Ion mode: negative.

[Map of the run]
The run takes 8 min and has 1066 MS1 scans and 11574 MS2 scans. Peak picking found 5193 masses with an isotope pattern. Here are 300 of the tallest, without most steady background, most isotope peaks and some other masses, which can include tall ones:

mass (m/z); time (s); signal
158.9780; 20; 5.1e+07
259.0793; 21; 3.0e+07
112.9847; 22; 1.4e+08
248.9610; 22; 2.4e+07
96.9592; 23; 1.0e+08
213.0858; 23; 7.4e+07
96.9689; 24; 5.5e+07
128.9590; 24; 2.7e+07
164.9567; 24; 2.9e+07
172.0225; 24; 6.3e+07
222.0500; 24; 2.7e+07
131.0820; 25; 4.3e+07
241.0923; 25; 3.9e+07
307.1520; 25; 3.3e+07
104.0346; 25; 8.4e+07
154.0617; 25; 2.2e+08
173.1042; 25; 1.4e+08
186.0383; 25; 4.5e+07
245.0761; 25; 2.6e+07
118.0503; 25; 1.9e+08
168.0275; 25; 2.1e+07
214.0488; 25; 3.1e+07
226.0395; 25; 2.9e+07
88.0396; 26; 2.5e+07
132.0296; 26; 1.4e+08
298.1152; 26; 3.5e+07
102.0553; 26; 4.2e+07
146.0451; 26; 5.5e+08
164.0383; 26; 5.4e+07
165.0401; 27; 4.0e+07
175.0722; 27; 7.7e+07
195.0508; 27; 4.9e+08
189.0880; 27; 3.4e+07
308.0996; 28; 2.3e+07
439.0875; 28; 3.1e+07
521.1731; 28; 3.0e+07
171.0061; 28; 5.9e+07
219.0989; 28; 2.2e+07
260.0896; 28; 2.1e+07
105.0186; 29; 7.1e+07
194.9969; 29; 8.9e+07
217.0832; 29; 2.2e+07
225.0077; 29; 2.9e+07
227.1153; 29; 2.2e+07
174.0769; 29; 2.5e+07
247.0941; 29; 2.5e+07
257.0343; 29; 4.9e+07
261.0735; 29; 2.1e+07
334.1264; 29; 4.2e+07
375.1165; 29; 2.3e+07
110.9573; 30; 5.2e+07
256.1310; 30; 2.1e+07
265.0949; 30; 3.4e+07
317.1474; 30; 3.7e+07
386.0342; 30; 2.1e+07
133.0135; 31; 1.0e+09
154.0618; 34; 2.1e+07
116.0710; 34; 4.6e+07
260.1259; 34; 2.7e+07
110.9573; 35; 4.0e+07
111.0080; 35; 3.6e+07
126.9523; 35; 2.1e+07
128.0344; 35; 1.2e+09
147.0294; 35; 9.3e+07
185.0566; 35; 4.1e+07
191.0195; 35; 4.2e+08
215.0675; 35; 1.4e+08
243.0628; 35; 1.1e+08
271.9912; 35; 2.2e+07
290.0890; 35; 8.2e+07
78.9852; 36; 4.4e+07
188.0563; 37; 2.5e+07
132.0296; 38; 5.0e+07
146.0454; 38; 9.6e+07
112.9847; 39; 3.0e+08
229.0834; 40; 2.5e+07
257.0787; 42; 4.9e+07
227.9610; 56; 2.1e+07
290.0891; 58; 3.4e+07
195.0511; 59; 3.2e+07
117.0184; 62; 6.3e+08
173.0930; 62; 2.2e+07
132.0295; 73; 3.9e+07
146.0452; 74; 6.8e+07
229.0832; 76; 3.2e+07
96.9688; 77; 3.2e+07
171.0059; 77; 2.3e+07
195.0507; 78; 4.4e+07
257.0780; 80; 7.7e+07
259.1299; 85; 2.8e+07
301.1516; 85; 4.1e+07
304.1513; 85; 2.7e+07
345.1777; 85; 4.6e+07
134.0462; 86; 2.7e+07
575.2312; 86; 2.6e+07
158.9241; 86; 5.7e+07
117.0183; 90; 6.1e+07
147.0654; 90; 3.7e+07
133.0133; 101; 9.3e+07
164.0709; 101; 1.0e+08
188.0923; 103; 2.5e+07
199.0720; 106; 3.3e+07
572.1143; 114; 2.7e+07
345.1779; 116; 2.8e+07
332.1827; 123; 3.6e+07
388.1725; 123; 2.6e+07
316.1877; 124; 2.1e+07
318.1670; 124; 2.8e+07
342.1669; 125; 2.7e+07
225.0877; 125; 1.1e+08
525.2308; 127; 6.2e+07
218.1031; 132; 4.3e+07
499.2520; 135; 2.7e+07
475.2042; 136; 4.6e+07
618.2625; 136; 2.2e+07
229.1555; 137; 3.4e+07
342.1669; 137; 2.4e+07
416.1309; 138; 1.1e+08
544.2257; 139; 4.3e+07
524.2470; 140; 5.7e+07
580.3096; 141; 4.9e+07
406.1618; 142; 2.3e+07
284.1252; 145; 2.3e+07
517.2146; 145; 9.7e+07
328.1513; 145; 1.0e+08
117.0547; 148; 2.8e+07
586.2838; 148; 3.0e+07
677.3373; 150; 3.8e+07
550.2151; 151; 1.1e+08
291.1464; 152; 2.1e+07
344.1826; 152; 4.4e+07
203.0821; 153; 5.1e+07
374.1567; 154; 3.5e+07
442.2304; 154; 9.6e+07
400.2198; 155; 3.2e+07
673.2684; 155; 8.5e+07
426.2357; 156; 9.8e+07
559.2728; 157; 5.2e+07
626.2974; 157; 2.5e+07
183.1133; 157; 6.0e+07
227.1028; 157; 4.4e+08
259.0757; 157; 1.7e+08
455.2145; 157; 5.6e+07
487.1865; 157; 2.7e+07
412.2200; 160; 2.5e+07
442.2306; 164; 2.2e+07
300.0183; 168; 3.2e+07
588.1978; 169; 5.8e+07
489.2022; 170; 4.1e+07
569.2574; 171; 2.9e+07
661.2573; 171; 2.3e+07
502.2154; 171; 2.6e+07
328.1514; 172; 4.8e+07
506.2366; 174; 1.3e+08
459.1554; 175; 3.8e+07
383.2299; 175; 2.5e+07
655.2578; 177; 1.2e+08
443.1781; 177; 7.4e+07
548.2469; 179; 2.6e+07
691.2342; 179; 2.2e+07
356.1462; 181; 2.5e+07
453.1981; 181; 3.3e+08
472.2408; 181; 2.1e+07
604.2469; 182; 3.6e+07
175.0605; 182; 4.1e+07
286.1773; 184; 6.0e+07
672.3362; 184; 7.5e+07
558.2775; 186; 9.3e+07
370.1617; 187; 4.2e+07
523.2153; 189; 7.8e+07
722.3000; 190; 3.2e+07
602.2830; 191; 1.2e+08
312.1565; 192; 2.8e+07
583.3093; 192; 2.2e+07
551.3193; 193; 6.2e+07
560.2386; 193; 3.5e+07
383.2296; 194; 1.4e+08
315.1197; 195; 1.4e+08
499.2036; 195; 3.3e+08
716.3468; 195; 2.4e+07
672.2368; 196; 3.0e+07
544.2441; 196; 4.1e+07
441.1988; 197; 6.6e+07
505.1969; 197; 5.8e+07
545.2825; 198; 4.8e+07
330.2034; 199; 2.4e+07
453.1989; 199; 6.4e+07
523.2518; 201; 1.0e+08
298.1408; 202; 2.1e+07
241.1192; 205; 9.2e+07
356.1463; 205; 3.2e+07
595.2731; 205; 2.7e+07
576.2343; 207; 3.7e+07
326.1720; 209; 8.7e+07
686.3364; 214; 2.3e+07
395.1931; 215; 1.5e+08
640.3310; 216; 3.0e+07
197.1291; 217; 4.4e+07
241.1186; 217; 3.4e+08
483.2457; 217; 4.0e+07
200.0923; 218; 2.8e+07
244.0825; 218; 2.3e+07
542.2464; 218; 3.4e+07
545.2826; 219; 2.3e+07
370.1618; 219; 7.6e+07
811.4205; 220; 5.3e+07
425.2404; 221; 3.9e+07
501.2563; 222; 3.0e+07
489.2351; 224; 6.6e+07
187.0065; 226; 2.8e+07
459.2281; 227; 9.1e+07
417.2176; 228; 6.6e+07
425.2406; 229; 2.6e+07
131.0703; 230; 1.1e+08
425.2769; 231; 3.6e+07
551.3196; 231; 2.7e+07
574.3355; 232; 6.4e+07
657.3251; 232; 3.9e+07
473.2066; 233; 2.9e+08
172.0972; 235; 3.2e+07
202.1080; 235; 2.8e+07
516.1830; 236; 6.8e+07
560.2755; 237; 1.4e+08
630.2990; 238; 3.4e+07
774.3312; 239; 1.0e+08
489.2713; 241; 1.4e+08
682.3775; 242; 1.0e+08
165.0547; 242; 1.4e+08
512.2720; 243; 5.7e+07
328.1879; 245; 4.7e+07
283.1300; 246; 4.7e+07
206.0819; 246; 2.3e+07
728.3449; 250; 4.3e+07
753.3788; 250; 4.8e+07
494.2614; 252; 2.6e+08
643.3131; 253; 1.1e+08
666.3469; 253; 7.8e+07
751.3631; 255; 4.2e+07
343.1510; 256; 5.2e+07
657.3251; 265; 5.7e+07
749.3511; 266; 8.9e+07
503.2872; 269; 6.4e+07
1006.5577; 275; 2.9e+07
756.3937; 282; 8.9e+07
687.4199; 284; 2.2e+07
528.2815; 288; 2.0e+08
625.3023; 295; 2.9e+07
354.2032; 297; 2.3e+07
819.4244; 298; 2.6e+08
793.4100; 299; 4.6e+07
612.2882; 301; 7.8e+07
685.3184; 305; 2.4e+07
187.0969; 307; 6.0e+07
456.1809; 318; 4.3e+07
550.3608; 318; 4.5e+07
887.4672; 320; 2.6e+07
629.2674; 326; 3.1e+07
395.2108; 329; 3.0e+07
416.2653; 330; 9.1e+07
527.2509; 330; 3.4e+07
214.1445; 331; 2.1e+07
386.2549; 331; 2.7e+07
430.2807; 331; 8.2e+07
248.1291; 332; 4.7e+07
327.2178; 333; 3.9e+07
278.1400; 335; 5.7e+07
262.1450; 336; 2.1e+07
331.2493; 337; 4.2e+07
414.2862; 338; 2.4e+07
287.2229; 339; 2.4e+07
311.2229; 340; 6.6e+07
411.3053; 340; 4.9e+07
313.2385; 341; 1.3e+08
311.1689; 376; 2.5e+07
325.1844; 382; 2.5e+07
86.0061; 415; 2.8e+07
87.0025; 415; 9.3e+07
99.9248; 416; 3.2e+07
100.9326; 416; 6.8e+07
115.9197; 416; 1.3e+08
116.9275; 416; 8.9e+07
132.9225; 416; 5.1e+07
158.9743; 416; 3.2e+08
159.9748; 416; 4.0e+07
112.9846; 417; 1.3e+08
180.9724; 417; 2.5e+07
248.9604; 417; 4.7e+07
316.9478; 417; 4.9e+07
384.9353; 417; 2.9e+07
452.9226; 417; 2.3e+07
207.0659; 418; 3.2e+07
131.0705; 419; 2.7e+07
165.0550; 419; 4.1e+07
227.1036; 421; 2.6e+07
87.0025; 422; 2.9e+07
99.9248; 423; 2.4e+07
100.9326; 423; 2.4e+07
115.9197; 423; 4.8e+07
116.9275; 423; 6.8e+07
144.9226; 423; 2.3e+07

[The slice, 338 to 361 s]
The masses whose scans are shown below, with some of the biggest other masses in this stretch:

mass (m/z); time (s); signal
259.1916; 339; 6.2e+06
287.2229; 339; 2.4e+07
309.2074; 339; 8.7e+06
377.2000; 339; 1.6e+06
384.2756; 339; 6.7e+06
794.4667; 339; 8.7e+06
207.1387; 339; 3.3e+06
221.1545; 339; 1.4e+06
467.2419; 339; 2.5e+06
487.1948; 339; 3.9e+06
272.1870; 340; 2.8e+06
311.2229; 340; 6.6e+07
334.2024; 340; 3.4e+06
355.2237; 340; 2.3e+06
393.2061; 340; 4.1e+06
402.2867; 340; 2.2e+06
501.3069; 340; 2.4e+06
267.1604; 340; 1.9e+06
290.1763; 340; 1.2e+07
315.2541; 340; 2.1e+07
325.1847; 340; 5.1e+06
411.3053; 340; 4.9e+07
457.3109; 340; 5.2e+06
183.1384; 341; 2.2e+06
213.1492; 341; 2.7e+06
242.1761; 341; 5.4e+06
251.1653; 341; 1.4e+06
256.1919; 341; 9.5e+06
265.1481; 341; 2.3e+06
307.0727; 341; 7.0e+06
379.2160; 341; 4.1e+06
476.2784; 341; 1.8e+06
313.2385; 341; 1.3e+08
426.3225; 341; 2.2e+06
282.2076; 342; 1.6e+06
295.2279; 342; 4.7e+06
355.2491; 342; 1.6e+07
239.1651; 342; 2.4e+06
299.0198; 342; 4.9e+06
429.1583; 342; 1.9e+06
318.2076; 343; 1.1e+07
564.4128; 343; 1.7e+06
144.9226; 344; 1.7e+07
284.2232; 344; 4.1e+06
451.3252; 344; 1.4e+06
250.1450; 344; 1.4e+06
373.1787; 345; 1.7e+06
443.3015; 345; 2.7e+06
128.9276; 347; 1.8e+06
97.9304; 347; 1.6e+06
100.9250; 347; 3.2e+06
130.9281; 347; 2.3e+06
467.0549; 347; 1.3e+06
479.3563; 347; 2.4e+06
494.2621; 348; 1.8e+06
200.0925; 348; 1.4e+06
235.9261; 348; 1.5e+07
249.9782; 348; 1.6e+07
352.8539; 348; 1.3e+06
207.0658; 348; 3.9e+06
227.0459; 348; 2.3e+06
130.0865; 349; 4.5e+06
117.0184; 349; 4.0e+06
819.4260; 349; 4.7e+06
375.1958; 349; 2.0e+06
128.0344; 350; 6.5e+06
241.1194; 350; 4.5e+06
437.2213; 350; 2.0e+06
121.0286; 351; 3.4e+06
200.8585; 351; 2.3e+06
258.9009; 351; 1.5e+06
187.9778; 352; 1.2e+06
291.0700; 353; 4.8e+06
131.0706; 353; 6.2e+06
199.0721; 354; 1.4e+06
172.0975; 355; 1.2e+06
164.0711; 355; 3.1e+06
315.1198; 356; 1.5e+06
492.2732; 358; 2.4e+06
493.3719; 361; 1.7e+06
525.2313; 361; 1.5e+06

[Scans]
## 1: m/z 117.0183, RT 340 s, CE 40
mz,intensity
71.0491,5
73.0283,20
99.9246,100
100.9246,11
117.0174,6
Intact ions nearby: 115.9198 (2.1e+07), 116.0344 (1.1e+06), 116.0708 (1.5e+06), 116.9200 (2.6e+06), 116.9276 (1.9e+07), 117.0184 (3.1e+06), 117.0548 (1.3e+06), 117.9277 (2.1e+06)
Ion formula probably C4H5O4-. A better scan would help confirm this. The spectrum may be mixed.

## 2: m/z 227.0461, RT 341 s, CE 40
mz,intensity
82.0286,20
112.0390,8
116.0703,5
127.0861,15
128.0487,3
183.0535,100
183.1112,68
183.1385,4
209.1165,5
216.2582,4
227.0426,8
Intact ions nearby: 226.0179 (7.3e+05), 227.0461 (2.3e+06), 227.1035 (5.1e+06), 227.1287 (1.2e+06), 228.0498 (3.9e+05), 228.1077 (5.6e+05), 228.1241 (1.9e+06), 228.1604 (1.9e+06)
Likely formula C12H8N2O3 ([M-H]-, ion C12H7N2O3-). The spectrum may be mixed.

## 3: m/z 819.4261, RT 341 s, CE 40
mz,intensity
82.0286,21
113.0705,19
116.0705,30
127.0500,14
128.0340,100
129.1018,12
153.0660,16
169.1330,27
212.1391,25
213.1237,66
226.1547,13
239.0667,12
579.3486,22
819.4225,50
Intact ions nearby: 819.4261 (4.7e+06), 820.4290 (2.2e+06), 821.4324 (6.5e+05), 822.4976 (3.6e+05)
Likely formula C38H60N8O12 ([M-H]-, ion C38H59N8O12-). Likely class: Polypeptides.
Fragment ions: 819.4225 C38H59N8O12- precursor | 226.1547 C11H20N3O2- | 213.1237 C10H17N2O3- | 212.1391 C10H18N3O2- | 169.1330 C9H17N2O- | 153.0660 C7H9N2O2- | 129.1018 C6H13N2O- | 128.0340 C5H6NO3- | 127.0500 C5H7N2O2- | 116.0705 C5H10NO2- | 113.0705 C5H9N2O- | 82.0286 C4H4NO-

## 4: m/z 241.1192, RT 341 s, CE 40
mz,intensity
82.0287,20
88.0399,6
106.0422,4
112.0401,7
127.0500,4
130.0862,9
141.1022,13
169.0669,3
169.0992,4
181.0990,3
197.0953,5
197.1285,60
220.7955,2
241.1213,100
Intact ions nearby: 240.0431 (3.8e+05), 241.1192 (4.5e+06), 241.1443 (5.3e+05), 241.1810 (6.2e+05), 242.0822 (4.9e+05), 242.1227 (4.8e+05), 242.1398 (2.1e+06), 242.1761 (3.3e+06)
Neutral losses: CO2 to 197.1285. Fragments with one fitting formula: 112.0401 C5H6NO2-, 88.0399 C3H6NO2-. Tentative formulas, best first: C11H17N2O4-, score 0.49. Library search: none.

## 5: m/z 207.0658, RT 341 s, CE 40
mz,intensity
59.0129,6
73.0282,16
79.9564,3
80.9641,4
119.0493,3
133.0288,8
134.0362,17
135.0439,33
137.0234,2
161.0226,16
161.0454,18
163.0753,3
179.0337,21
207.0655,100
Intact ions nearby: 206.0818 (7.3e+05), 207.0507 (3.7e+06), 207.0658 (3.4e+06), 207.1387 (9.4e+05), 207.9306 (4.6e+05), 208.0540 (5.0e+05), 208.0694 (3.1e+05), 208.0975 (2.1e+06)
Composition C11H11O4-; not identified further.
Fragment ions: 207.0655 C11H11O4- precursor | 179.0337 C9H7O4- (C2H4 lost) | 163.0753 C10H11O2- (CO2 lost) | 161.0226 C9H5O3- (C2H6O lost) | 137.0234 C7H5O3- (C4H6O lost) | 135.0439 C8H7O2- (C3H4O2 lost) | 133.0288 C8H5O2- (C3H6O2 lost) | 119.0493 C8H7O- (C3H4O3 lost) | 73.0282 C3H5O2- | 59.0129 C2H3O2-

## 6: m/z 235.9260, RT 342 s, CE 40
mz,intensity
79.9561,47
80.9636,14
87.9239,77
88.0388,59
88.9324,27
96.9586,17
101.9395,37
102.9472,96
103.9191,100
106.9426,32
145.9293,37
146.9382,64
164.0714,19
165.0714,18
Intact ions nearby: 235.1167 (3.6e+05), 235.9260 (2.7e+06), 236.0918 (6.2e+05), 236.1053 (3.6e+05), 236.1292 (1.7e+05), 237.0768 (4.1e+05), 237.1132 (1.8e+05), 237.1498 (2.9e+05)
Likely inorganic or metal-containing ion.

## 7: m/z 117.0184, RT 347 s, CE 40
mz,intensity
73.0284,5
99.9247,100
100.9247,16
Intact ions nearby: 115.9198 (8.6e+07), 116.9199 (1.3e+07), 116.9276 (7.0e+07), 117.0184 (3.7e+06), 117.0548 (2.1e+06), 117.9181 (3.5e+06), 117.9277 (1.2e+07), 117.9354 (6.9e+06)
Composition C4H5O4-; not identified further. The spectrum may be mixed.

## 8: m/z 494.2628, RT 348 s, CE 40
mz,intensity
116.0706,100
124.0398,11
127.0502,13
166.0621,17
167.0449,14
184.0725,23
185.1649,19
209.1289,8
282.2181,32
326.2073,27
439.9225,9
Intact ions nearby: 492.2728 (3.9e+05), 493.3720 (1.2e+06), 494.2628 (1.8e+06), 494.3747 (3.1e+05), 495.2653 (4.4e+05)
Likely formula C23H37N5O7 ([M-H]-, ion C23H36N5O7-). Likely class: Polypeptides.
Fragment ions: 209.1289 C11H17N2O2- | 185.1649 C10H21N2O- | 167.0449 C7H7N2O3- | 127.0502 C5H7N2O2- | 124.0398 C6H6NO2- | 116.0706 C5H10NO2-

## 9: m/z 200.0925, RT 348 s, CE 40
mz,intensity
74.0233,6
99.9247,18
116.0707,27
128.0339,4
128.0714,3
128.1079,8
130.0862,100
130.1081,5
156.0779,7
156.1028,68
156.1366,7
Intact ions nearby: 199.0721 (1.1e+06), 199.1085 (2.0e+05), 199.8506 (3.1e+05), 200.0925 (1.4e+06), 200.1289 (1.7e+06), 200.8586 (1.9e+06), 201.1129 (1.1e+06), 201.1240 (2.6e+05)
Composition C9H14NO4-; not identified further. Likely class: Carboxylic acids and derivatives.
Fragment ions: 156.1028 C8H14NO2- (CO2 lost) | 130.0862 C6H12NO2- (C3H2O2 lost) | 128.1079 C7H14NO- (C2O3 lost) | 116.0707 C5H10NO2- (C4H4O2 lost) | 74.0233 C2H4NO2-

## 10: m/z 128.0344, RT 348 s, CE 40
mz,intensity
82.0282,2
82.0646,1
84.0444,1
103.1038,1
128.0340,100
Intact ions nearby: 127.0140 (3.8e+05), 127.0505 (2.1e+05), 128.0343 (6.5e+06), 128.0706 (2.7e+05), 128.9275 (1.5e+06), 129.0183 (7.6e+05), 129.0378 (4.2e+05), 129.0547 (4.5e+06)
Composition C5H6NO3-; not identified further. Likely class: Carboxylic acids and derivatives. Possibly formed in the source.
Fragment ions: 128.0340 C5H6NO3- precursor | 84.0444 C4H6NO- (CO2 lost) | 82.0282 C4H4NO- (CH2O2 lost)

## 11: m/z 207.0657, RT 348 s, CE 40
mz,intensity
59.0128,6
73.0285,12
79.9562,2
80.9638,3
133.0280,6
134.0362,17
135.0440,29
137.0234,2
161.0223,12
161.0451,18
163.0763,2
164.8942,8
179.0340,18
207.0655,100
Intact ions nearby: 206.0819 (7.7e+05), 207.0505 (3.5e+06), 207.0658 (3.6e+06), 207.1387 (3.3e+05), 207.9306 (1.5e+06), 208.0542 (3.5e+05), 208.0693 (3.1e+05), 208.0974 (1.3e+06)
Composition C11H11O4-; not identified further. Likely class: Cinnamic acids and derivatives.
Fragment ions: 207.0655 C11H11O4- precursor | 179.0340 C9H7O4- (C2H4 lost) | 163.0763 C10H11O2- (CO2 lost) | 161.0223 C9H5O3- (C2H6O lost) | 137.0234 C7H5O3- (C4H6O lost) | 135.0440 C8H7O2- (C3H4O2 lost) | 133.0280 C8H5O2- (C3H6O2 lost) | 73.0285 C3H5O2- | 59.0128 C2H3O2-

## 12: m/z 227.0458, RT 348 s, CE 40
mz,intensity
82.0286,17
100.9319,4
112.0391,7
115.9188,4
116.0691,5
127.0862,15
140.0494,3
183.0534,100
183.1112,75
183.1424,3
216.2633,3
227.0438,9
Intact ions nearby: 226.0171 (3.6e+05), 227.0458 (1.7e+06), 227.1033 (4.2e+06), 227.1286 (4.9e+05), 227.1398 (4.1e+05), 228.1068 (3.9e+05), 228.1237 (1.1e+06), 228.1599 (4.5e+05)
Likely formula C12H8N2O3 ([M-H]-, ion C12H7N2O3-). The spectrum may be mixed.

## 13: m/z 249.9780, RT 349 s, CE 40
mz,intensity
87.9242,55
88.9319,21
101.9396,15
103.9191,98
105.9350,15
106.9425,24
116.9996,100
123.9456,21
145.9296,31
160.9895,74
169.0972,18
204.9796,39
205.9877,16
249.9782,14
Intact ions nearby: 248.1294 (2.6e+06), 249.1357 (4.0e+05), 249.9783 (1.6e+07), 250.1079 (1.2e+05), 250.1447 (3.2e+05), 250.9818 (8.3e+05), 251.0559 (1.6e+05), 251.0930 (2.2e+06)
Probably not a sample metabolite as such: iron adduct ion, FeC7H6N4O3-.

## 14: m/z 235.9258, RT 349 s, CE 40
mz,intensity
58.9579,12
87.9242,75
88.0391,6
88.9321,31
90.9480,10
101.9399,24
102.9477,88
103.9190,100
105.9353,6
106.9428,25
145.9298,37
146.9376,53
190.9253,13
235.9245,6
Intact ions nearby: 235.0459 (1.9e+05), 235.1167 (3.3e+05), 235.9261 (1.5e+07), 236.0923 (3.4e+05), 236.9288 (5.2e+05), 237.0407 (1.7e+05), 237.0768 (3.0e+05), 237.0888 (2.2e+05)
Likely inorganic or metal-containing ion.

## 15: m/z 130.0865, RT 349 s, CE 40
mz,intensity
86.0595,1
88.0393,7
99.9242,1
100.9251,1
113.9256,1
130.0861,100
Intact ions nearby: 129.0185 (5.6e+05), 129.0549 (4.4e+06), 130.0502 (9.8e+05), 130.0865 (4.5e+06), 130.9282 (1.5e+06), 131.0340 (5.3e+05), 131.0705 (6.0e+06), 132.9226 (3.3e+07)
Ion formula probably C6H12NO2-.
Fragment ions: 130.0861 C6H12NO2- precursor | 88.0393 C3H6NO2- (C3H6 lost) | 86.0595 C4H8NO- (C2H4O lost)

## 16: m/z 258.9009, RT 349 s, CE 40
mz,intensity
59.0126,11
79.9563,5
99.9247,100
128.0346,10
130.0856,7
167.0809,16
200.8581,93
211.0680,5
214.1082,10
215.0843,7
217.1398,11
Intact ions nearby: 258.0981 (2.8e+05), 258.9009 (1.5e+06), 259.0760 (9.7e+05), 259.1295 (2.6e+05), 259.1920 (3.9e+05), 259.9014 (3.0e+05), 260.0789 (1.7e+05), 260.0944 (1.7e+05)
Likely inorganic or metal-containing ion. The spectrum may be mixed.

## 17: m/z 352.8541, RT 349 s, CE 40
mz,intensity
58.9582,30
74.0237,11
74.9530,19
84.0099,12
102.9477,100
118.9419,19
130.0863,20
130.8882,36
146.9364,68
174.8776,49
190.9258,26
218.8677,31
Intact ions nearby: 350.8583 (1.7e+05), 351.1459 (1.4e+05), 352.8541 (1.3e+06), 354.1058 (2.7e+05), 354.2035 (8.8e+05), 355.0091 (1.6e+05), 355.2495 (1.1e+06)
Likely inorganic or metal-containing ion.

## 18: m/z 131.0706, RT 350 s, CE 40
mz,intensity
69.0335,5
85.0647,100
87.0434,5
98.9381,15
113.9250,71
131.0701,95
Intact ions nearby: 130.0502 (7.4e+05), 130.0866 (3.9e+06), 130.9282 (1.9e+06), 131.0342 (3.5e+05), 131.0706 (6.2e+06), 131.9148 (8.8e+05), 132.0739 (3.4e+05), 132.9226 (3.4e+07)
Composition C6H11O3-; not identified further. Likely class: Fatty Acyls.
Fragment ions: 131.0701 C6H11O3- precursor | 87.0434 C4H7O2- (C2H4O lost) | 85.0647 C5H9O- (CH2O2 lost) | 69.0335 C4H5O- (C2H6O2 lost)

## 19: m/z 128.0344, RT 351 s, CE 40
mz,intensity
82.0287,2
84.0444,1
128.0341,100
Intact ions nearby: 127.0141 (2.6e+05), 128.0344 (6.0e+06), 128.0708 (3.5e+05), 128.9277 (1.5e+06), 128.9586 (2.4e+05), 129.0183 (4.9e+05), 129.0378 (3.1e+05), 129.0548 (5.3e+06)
Composition C5H6NO3-; not identified further. Likely class: Carboxylic acids and derivatives. Possibly formed in the source.
Fragment ions: 128.0341 C5H6NO3- precursor | 84.0444 C4H6NO- (CO2 lost) | 82.0287 C4H4NO- (CH2O2 lost)

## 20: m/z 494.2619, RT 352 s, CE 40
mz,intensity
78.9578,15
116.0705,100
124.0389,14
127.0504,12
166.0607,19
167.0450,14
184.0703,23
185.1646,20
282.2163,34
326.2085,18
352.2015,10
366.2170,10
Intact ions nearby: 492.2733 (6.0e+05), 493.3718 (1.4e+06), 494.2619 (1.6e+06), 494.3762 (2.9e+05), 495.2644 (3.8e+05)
Likely formula C23H37N5O7 ([M-H]-, ion C23H36N5O7-). Likely class: Polypeptides.
Fragment ions: 366.2170 C22H28N3O2- | 352.2015 C21H26N3O2- | 326.2085 C21H28NO2- | 282.2163 C15H28N3O2- | 185.1646 C10H21N2O- | 184.0703 C7H10N3O3- | 167.0450 C7H7N2O3- | 166.0607 C7H8N3O2- | 127.0504 C5H7N2O2- | 124.0389 C6H6NO2- | 116.0705 C5H10NO2-

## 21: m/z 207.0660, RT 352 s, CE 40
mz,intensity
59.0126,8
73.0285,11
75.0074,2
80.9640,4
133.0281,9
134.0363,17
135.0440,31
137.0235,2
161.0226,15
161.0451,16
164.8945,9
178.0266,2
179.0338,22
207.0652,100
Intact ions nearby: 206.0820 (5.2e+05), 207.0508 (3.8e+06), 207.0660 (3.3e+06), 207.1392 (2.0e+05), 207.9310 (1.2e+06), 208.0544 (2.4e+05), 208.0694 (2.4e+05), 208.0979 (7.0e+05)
C11H12O4, [M-H]-: Ethyl caffeate or an isomer (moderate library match). O(CC)C(=O)C=Cc1ccc(O)c(O)c1. Class: Phenylpropanoids and polyketides / Cinnamic acids and derivatives.
Fragment ions: 207.0652 C11H11O4- precursor | 179.0338 C9H7O4- (C2H4 lost) | 161.0226 C9H5O3- (C2H6O lost) | 137.0235 C7H5O3- (C4H6O lost) | 135.0440 C8H7O2- (C3H4O2 lost) | 133.0281 C8H5O2- (C3H6O2 lost) | 75.0074 C2H3O3-

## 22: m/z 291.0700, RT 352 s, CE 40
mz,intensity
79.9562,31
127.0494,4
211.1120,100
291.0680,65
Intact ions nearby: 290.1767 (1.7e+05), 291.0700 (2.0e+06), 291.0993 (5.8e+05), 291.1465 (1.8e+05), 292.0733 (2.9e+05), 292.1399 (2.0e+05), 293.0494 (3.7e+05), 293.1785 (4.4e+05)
Ion formula probably C15H15O4S-.
Fragment ions: 291.0680 C15H15O4S- precursor | 211.1120 C15H15O- (SO3 lost)

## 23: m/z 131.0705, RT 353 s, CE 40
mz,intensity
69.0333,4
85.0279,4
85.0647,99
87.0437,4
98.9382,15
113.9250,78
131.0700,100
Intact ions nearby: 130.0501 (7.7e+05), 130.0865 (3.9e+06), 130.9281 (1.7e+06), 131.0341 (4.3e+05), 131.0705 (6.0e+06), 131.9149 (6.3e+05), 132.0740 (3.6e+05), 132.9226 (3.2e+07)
Composition C6H11O3-; not identified further.
Fragment ions: 131.0700 C6H11O3- precursor | 85.0647 C5H9O- (CH2O2 lost)

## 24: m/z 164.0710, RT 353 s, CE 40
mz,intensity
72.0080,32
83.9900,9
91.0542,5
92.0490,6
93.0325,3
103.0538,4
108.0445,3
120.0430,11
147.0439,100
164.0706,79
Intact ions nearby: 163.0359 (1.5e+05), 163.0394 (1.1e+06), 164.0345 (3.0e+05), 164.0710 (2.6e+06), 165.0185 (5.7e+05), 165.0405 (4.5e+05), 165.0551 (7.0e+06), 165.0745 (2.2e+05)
Composition C9H10NO2-; not identified further. Likely class: Carboxylic acids and derivatives.
Fragment ions: 164.0706 C9H10NO2- precursor | 147.0439 C9H7O2- (NH3 lost) | 103.0538 C8H7- (CH3NO2 lost) | 92.0490 C6H6N- (C3H4O2 lost) | 91.0542 C7H7- (C2H3NO2 lost) | 72.0080 C2H2NO2- (C7H8 lost)

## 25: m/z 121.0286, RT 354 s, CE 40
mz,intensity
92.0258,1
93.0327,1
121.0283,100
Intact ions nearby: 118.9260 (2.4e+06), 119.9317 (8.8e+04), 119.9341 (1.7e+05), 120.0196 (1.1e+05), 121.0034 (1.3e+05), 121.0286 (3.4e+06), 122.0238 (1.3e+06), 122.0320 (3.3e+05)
Likely formula C7H6O2 ([M-H]-, ion C7H5O2-). Likely class: Organooxygen compounds.
Fragment ions: 121.0283 C7H5O2- precursor | 93.0327 C6H5O- (CO lost)

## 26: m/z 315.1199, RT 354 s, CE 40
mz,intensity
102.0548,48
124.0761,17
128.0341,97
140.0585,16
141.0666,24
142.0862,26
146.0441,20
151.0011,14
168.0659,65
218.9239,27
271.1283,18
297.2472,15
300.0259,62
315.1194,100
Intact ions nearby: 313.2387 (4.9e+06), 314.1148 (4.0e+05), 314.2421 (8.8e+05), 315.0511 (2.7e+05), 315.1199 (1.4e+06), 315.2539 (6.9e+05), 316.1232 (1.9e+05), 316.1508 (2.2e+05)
Composition C13H19N2O7-; not identified further.
Fragment ions: 315.1194 C13H19N2O7- precursor | 271.1283 C12H19N2O5- (CO2 lost) | 168.0659 C8H10NO3- | 146.0441 C5H8NO4- | 142.0862 C7H12NO2- | 141.0666 C6H9N2O2- | 128.0341 C5H6NO3- | 124.0761 C7H10NO- | 102.0548 C4H8NO2-

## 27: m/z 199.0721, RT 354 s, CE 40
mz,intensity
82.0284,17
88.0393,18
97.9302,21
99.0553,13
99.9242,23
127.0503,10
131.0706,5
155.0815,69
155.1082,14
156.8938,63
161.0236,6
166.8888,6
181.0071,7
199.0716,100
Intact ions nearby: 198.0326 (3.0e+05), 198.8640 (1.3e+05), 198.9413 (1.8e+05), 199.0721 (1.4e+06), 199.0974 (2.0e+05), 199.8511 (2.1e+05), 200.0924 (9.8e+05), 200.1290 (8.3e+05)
Neutral losses: CO2 to 155.0815. Fragments with one fitting formula: 99.0553 C4H7N2O-, 88.0393 C3H6NO2-. Formula: undetermined. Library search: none.

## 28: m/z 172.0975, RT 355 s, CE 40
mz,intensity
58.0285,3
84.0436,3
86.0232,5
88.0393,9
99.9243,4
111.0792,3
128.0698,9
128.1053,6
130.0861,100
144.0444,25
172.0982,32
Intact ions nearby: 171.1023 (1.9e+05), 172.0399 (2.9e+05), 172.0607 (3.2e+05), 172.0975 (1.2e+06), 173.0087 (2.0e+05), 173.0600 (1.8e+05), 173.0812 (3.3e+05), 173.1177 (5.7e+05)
Likely formula C8H15NO3 ([M-H]-, ion C8H14NO3-). Likely class: Carboxylic acids and derivatives.
Structure candidates for C8H15NO3 [M-H]-, most likely first: N-acetyl-l-leucine, CC(=O)NC(CC(C)C)C(=O)O, p=15% | N-Acetyl-allo-isoleucine, CCC(C)C(NC(C)=O)C(=O)O, p=7% | N-acetyl-d-norleucine, CCCCC(NC(C)=O)C(=O)O, p=4% | something else, p=74%
Fragment ions: 172.0982 C8H14NO3- precursor | 130.0861 C6H12NO2- (C2H2O lost) | 128.0698 C6H10NO2- (C2H4O lost) | 88.0393 C3H6NO2- (C5H8O lost) | 86.0232 C3H4NO2- (C5H10O lost)

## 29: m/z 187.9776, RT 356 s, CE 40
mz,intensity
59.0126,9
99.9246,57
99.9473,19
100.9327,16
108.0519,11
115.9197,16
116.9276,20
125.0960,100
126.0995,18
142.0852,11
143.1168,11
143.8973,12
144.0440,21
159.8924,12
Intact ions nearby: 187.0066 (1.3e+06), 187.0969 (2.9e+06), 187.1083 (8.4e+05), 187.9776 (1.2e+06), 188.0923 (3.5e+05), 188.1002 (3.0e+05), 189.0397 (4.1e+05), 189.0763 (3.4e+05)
Formula: undetermined. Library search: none. The spectrum may be mixed.

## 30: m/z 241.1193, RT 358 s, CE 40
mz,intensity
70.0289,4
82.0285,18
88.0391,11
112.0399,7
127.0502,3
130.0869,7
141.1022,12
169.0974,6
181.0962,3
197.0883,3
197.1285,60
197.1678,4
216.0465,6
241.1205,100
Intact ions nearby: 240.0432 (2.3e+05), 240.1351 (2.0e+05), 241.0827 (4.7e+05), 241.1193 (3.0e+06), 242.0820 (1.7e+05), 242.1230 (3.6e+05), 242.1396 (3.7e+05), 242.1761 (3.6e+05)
Neutral losses: CO2 to 197.1285. Tentative formulas, best first: C11H17N2O4-, score 0.85. If right, neutral C11H18N2O4, [M-H]-. If C11H17N2O4-: assigned product ions: 197.1285 C10H17N2O2-, 181.0962 C9H13N2O2-, 169.0974 C8H13N2O2-, 141.1022 C7H13N2O-, 130.0869 C6H12NO2-, 127.0502 C5H7N2O2-, 112.0399 C5H6NO2-, 88.0391 C3H6NO2-, 82.0285 C4H4NO-, 70.0289 C3H4NO-. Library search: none.

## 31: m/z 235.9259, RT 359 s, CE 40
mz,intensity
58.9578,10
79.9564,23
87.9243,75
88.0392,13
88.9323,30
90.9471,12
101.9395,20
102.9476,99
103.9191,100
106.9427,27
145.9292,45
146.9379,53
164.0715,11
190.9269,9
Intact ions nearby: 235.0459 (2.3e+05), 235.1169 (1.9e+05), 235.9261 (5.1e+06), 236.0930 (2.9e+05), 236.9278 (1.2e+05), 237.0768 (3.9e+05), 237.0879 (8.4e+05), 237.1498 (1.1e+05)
Likely inorganic or metal-containing ion.

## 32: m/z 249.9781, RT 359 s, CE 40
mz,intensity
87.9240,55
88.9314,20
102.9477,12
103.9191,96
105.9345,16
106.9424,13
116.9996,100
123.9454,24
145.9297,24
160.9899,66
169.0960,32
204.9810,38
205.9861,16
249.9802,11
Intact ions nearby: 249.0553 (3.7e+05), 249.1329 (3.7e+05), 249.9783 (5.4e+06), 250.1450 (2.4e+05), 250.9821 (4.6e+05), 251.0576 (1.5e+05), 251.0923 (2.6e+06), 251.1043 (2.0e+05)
Probably not a sample metabolite as such: iron adduct ion, FeC7H6N4O3-.

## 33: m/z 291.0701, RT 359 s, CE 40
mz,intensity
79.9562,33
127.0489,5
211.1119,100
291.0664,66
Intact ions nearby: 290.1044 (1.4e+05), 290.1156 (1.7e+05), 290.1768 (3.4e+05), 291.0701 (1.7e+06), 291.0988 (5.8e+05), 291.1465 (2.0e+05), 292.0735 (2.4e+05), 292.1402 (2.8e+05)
Ion formula probably C15H15O4S-.
Fragment ions: 291.0664 C15H15O4S- precursor | 211.1119 C15H15O- (SO3 lost)

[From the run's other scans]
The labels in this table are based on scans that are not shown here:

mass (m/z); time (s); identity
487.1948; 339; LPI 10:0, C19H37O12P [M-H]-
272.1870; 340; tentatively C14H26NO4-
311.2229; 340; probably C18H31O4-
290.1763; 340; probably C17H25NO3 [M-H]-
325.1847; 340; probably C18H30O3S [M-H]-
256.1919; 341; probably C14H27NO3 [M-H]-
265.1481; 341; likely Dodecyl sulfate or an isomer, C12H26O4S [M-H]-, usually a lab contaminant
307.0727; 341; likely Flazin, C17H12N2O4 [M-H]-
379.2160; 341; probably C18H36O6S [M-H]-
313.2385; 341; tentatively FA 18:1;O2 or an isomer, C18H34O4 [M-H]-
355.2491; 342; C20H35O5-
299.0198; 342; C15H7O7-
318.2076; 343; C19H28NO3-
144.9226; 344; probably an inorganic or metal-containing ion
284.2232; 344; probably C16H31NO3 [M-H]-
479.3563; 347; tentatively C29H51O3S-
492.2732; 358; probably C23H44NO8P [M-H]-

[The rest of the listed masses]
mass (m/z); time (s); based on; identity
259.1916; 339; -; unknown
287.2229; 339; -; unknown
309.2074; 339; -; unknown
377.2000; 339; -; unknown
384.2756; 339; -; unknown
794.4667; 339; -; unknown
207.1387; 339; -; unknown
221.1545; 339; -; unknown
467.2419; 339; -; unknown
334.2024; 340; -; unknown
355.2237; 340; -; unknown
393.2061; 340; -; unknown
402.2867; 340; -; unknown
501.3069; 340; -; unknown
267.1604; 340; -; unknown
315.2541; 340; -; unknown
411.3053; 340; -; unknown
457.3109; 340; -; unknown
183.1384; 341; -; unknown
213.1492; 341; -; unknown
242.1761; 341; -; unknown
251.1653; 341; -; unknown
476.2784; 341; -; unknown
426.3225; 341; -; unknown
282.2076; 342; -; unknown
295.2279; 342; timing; probably [M-H-H2O]- of the molecule that gives 313.2385 (tentatively FA 18:1;O2 or an isomer)
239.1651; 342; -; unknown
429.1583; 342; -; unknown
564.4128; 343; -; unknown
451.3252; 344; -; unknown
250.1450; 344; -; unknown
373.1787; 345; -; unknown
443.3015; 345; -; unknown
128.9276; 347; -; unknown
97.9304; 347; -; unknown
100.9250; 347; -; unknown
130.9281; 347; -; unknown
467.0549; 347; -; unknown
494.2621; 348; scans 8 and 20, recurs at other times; probably C23H37N5O7 [M-H]- (perhaps background, or a peak's tail)
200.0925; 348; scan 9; C9H14NO4-
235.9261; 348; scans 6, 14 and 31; probably an inorganic or metal-containing ion
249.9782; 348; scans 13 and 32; probably an iron adduct ion
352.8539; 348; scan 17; probably an inorganic or metal-containing ion
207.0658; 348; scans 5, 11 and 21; tentatively Ethyl caffeate or an isomer, C11H12O4 [M-H]-
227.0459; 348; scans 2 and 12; probably C12H8N2O3 [M-H]- (the spectrum may be mixed)
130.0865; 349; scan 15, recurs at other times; tentatively C6H12NO2- (perhaps background, or a peak's tail)
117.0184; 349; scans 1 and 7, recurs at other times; tentatively C4H5O4- (the spectrum may be mixed) (perhaps background, or a peak's tail)
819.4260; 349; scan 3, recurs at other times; probably C38H60N8O12 [M-H]- (perhaps background, or a peak's tail)
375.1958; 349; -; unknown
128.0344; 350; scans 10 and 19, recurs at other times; C5H6NO3- (perhaps background, or a peak's tail)
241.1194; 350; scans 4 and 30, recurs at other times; unknown (perhaps background, or a peak's tail)
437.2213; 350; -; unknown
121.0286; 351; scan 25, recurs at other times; probably C7H6O2 [M-H]- (perhaps background, or a peak's tail)
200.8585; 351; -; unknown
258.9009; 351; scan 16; probably an inorganic or metal-containing ion
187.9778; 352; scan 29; unknown
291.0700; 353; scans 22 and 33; tentatively C15H15O4S-
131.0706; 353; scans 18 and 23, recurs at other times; C6H11O3- (perhaps background, or a peak's tail)
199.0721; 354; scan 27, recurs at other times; unknown (perhaps background, or a peak's tail)
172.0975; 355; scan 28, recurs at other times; probably C8H15NO3 [M-H]- (perhaps background, or a peak's tail)
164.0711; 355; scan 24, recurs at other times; C9H10NO2- (perhaps background, or a peak's tail)
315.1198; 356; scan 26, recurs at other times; C13H19N2O7- (perhaps background, or a peak's tail)
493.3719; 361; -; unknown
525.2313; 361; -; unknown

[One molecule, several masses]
- At 341 s, 2 masses probably come from one molecule, tentatively FA 18:1;O2 or an isomer (C18H34O4): 313.2385 [M-H]- and 295.2279 [M-H-H2O]-.